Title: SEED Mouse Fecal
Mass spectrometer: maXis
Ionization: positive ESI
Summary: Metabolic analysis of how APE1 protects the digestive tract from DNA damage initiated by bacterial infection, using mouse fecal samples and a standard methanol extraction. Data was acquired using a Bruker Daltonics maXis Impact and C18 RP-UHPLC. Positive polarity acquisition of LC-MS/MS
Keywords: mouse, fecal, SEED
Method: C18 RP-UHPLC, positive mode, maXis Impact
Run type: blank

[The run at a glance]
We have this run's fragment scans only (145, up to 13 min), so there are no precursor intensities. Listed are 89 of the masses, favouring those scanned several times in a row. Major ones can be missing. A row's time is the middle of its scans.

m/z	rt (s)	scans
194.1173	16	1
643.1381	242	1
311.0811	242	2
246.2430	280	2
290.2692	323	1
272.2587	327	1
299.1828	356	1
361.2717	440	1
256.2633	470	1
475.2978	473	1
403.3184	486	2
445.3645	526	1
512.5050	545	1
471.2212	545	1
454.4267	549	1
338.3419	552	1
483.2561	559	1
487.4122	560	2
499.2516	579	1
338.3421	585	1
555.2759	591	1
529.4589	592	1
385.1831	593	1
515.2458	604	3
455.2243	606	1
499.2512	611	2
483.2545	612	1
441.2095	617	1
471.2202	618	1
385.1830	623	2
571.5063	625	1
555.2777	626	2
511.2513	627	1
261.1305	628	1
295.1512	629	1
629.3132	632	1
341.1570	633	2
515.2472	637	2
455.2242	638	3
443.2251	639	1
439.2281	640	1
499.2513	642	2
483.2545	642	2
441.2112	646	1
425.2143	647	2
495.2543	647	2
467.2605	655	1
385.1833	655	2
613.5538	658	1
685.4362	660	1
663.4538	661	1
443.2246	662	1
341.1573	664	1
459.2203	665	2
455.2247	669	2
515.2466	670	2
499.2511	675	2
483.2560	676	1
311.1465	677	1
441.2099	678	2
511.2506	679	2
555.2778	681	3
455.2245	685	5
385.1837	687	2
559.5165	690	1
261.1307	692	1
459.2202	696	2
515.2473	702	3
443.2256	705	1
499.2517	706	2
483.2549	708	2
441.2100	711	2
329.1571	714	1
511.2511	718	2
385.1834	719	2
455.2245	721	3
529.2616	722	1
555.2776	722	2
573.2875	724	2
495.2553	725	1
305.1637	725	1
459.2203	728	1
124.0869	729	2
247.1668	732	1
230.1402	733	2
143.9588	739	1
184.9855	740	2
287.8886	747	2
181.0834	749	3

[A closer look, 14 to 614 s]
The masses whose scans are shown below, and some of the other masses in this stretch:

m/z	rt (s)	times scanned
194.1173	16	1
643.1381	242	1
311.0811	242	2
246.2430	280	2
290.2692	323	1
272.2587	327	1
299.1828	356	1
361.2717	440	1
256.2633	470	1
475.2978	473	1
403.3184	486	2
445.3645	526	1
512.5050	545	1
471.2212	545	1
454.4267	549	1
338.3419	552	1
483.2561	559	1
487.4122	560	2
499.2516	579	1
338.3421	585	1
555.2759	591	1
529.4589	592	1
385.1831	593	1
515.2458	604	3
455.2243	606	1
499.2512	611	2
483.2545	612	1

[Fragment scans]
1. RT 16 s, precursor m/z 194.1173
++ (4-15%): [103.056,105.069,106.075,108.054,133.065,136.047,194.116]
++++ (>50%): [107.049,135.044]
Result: Ion formula C11H16NO2+; adduct and structure open. Estimated probability 1.00.
Ranked candidates:
(4-carboxyphenyl)methyl-trimethylazanium, C[N+](C)(C)Cc1ccc(C(=O)O)cc1 as [M]+: 0.14
2-phenyl-2-(trimethylazaniumyl)acetate, C[N+](C)(C)C(C(=O)[O-])c1ccccc1 as [M+H]+: 0.03
C[N+](C)(C)CC(=O)c1ccc(O)cc1 as [M]+ (in silico): 0.03
not listed: 0.80
Peak assignments:
m/z 194.116 precursor
m/z 135.044 C8H7O2+
m/z 133.065 C9H9O+
m/z 107.049 C7H7O+
m/z 105.069 C8H9+

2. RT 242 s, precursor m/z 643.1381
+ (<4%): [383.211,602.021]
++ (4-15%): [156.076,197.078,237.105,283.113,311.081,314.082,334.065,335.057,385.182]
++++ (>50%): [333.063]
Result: Ion formula probably C24H28N8NaO8S2+. Estimated probability 0.79.

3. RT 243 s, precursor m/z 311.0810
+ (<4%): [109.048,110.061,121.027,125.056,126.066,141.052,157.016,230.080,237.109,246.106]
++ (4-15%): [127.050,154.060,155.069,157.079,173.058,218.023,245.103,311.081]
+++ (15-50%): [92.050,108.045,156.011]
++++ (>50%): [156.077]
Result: [M+H]+ of Sulfadimethoxine (C12H14N4O4S); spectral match. COc1cc(NS(=O)(=O)c2ccc(N)cc2)nc(OC)n1 Alternative with the same formula: Sulfadoxine (COc1ncnc(NS(=O)(=O)c2ccc(N)cc2)c1OC).
Peak assignments:
m/z 311.081 precursor
m/z 245.103 C12H13N4O2+
m/z 218.023 C6H8N3O4S+
m/z 156.077 C6H10N3O2+
m/z 156.011 C6H6NO2S+
m/z 154.060 C6H8N3O2+
m/z 127.050 C5H7N2O2+
m/z 126.066 C5H8N3O+
m/z 125.056 C2H9N2O4+
m/z 110.061 C6H8NO+
m/z 108.045 C6H6NO+
m/z 92.050 C6H6N+

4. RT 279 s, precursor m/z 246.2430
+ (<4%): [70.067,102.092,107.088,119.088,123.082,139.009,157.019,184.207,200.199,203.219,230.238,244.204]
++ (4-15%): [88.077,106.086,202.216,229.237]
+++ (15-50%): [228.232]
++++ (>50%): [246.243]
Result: Ion formula C14H32NO2+; adduct and structure open. Estimated probability 1.00.
Peak assignments:
m/z 246.243 precursor
m/z 228.232 C14H30NO+
m/z 202.216 C12H28NO+
m/z 200.199 C12H26NO+
m/z 184.207 C12H26N+

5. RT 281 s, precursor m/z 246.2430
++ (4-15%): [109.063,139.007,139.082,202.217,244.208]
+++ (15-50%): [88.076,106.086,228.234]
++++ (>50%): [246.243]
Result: Ion formula C14H32NO2+; adduct and structure open. Estimated probability 1.00.
Peak assignments:
m/z 246.243 precursor
m/z 228.234 C14H30NO+
m/z 202.217 C12H28NO+

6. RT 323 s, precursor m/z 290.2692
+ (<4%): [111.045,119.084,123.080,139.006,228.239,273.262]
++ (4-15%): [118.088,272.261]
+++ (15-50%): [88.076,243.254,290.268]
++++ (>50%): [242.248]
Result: Ion formula probably C16H36NO3+. Estimated probability 0.50.
Ranked candidates for C16H36NO3 [M]+:
dodecyl-hydroxy-bis(2-hydroxyethyl)azanium, CCCCCCCCCCCC[N+](O)(CCO)CCO: 0.43
not listed: 0.57
Peak assignments:
m/z 290.268 precursor
m/z 272.261 C16H34NO2+
m/z 242.248 C15H32NO+
m/z 118.088 C5H12NO2+
m/z 88.076 C4H10NO+

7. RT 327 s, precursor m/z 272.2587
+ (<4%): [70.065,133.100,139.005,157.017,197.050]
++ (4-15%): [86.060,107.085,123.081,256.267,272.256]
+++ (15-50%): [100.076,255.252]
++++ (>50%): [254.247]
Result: C16H34NO2+; most likely C16H33NO2 as [M+H]+. No structure assigned. Estimated probability 0.80.
Ranked candidates for C16H33NO2 [M+H]+:
CCCCCCCCCCCCN1CCOC(O)C1 (in silico): 0.11
not listed: 0.89
Peak assignments:
m/z 272.256 precursor
m/z 254.247 C16H32NO+
m/z 107.085 C8H11+
m/z 100.076 C5H10NO+
m/z 86.060 C4H8NO+

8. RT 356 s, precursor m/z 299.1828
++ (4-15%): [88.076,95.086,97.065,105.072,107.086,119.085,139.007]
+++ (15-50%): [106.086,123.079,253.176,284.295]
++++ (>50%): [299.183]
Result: Mass differences fit CH2O2 to 253.176. Low-mass fragments fit 107.086 C8H11+, 106.086 C4H12NO2+, 95.086 C7H11+, 88.076 C4H10NO+.

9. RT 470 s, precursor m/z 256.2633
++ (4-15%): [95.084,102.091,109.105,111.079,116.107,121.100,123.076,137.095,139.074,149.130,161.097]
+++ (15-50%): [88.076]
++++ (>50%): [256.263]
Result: [M+H]+ of C16H33NO; a weak lead is Palmitamide, CCCCCCCCCCCCCCCC(N)=O or something close to it. Estimated probability 0.50.
Peak assignments:
m/z 256.263 precursor
m/z 121.100 C9H13+
m/z 116.107 C6H14NO+
m/z 111.079 C7H11O+
m/z 102.091 C5H12NO+
m/z 95.084 C7H11+
m/z 88.076 C4H10NO+

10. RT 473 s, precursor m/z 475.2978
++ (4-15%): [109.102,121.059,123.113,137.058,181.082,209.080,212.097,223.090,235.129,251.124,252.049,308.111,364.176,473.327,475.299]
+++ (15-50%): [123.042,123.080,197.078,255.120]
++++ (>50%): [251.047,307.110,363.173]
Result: Tentatively bis(2,4-ditert-butylphenyl) hydrogen phosphate, CC(C)(C)c1ccc(OP(=O)(O)Oc2ccc(C(C)(C)C)cc2C(C)(C)C)c(C(C)(C)C)c1 (C28H43O4P, [M+H]+). Estimated probability 0.65.
Ranked candidates for C28H43O4P [M+H]+:
bis(2,4-ditert-butylphenyl) hydrogen phosphate, CC(C)(C)c1ccc(OP(=O)(O)Oc2ccc(C(C)(C)C)cc2C(C)(C)C)c(C(C)(C)C)c1: 0.65
not listed: 0.35
Peak assignments:
m/z 475.299 precursor
m/z 363.173 C20H28O4P+
m/z 307.110 C16H20O4P+
m/z 109.102 C8H13+

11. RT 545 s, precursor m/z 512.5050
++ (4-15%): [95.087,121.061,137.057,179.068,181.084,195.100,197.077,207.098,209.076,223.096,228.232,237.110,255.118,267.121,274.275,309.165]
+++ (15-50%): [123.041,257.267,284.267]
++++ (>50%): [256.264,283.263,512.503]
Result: Ion formula probably C32H66NO3+. Estimated probability 0.65.
Peak assignments:
m/z 512.503 precursor
m/z 283.263 C18H35O2+
m/z 274.275 C16H36NO2+
m/z 256.264 C16H34NO+
m/z 228.232 C14H30NO+
m/z 95.087 C7H11+

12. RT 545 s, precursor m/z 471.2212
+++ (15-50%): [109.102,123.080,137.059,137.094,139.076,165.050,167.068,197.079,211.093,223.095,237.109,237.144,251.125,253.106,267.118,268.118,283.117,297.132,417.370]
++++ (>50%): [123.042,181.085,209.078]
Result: Low-mass fragments fit 109.102 C8H13+. Ranked ion formulas (unconfirmed): C21H36NaO10+ 0.12.

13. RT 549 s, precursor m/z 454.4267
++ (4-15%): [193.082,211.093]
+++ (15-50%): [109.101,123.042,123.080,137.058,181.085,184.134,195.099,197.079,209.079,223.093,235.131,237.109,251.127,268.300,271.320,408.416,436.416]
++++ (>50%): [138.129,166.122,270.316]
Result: Ion formula probably C28H56NO3+. Estimated probability 0.58.
Ranked candidates for C28H55NO3 [M+H]+:
10-(octadecylamino)-10-oxodecanoic acid, CCCCCCCCCCCCCCCCCCNC(=O)CCCCCCCCC(=O)O: 0.21
4-(didodecylamino)-4-oxobutanoic acid, CCCCCCCCCCCCN(CCCCCCCCCCCC)C(=O)CCC(=O)O: 0.04
not listed: 0.75
Peak assignments:
m/z 436.416 C28H54NO2+
m/z 408.416 C27H54NO+
m/z 270.316 C18H40N+
m/z 268.300 C18H38N+
m/z 184.134 C10H18NO2+
m/z 166.122 C10H16NO+
m/z 138.129 C9H16N+
m/z 109.101 C8H13+

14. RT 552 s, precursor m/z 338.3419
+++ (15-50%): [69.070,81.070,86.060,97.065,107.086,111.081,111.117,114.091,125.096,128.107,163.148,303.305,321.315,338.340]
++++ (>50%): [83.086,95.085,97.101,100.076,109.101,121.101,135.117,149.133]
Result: C22H44NO+; most likely C22H43NO as [M+H]+. No structure assigned. Estimated probability 0.96.
Peak assignments:
m/z 338.340 precursor
m/z 321.315 C22H41O+
m/z 303.305 C22H39+
m/z 163.148 C12H19+
m/z 149.133 C11H17+
m/z 135.117 C10H15+
m/z 128.107 C7H14NO+
m/z 125.096 C8H13O+
m/z 121.101 C9H13+
m/z 114.091 C6H12NO+
m/z 111.117 C8H15+
m/z 111.081 C7H11O+
m/z 109.101 C8H13+
m/z 107.086 C8H11+
m/z 100.076 C5H10NO+
m/z 97.101 C7H13+
m/z 97.065 C6H9O+
m/z 95.085 C7H11+
m/z 86.060 C4H8NO+
m/z 83.086 C6H11+
m/z 81.070 C6H9+
m/z 69.070 C5H9+

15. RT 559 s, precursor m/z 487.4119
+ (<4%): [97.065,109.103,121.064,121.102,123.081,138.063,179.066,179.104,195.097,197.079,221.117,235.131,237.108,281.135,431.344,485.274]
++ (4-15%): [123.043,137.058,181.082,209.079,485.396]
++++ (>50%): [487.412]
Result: Low-mass fragments fit 121.102 C9H13+, 109.103 C8H13+.

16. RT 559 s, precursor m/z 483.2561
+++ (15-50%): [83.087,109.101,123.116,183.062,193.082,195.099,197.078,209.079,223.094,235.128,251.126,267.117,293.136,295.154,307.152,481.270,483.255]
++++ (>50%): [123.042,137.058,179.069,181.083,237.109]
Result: Ion formula probably C23H40NaO9+. A better scan would help confirm this. Estimated probability 0.71.
Peak assignments:
m/z 483.255 precursor
m/z 307.152 C15H24NaO5+
m/z 293.136 C14H22NaO5+
m/z 123.116 C9H15+
m/z 109.101 C8H13+
m/z 83.087 C6H11+

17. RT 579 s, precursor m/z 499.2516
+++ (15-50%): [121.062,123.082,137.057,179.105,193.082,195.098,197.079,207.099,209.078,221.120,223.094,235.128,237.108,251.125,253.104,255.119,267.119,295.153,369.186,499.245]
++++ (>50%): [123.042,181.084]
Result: No confident match or formula.

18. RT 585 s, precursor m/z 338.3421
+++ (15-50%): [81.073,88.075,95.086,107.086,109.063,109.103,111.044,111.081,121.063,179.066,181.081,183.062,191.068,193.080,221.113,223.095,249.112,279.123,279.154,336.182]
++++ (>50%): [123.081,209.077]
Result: Ion formula probably C22H44NO+. The call may need more than this one scan. Much of the strong signal is not assigned to this ion.

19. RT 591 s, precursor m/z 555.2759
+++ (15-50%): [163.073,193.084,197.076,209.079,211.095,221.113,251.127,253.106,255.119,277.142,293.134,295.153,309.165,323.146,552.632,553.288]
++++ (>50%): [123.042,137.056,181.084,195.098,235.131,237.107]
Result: Ranked ion formulas (unconfirmed): C26H44NaO11+ 0.10.

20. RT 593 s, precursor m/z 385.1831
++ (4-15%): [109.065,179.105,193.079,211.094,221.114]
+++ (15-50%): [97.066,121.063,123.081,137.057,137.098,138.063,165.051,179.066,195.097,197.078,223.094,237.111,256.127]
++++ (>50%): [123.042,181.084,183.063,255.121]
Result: Ion formula probably C17H30NaO8+. Estimated probability 0.60.
Peak assignments:
m/z 221.114 C11H18NaO3+
m/z 211.094 C9H16NaO4+
m/z 137.098 C9H13O+
m/z 109.065 C7H9O+
m/z 97.066 C6H9O+

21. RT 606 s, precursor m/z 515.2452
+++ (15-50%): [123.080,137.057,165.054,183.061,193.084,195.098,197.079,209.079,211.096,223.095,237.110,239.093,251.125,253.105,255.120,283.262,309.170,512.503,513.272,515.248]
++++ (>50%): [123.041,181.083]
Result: Ion formula probably C21H35N6O9+. The call may need more than this one scan. Estimated probability 0.67.

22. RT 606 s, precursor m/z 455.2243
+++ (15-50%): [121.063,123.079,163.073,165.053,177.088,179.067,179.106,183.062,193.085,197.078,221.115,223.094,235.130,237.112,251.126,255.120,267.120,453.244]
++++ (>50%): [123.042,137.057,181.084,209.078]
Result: C21H36NaO9+; most likely C21H36O9 as [M+Na]+. No structure assigned. A better scan would help confirm this. Estimated probability 0.77.

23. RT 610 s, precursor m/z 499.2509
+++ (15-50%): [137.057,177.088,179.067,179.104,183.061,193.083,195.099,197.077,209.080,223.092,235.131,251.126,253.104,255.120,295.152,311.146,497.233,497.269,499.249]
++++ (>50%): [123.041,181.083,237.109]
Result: Ion formula probably C23H40NaO10+. A better scan would help confirm this. Estimated probability 0.68.
Peak assignments:
m/z 499.249 precursor
m/z 253.104 C11H18NaO5+

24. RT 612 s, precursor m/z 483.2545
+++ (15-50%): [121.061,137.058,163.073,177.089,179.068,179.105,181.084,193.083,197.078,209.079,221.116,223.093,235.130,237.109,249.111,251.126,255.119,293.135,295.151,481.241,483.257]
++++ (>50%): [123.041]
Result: Ranked ion formulas (unconfirmed): C23H40NaO9+ 0.11.

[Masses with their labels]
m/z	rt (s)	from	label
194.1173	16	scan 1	C11H16NO2+
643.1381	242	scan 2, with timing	probably [2M+Na]+ of the molecule that gives 311.0811 (putatively Sulfadimethoxine or an isomer), often an added standard
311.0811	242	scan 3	putatively Sulfadimethoxine or an isomer, C12H14N4O4S [M+H]+, often an added standard
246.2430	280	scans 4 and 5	C14H32NO2+
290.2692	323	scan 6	tentatively C16H36NO3+
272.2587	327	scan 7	probably C16H33NO2 [M+H]+
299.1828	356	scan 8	unknown
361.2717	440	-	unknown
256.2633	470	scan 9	tentatively Palmitamide or an isomer, C16H33NO [M+H]+, usually a lab contaminant
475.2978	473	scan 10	tentatively bis(2,4-ditert-butylphenyl) hydrogen phosphate, C28H43O4P [M+H]+, usually a lab contaminant
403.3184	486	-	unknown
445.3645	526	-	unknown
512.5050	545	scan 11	tentatively C32H66NO3+
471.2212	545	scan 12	unknown
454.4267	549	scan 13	tentatively C28H56NO3+
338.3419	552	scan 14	probably C22H43NO [M+H]+
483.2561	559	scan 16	tentatively C23H40NaO9+
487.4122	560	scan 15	unknown
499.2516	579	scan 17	unknown
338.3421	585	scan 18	tentatively C22H44NO+ (the spectrum may be mixed)
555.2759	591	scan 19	unknown
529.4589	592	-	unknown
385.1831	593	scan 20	tentatively C17H30NaO8+
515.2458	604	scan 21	tentatively C21H35N6O9+
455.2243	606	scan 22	probably C21H36O9 [M+Na]+
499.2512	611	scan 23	tentatively C23H40NaO10+
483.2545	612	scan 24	unknown

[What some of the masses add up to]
- At 242 s, 2 masses probably come from one molecule, putatively Sulfadimethoxine or an isomer (C12H14N4O4S), often an added standard: 311.0811 [M+H]+ and 643.1381 [2M+Na]+.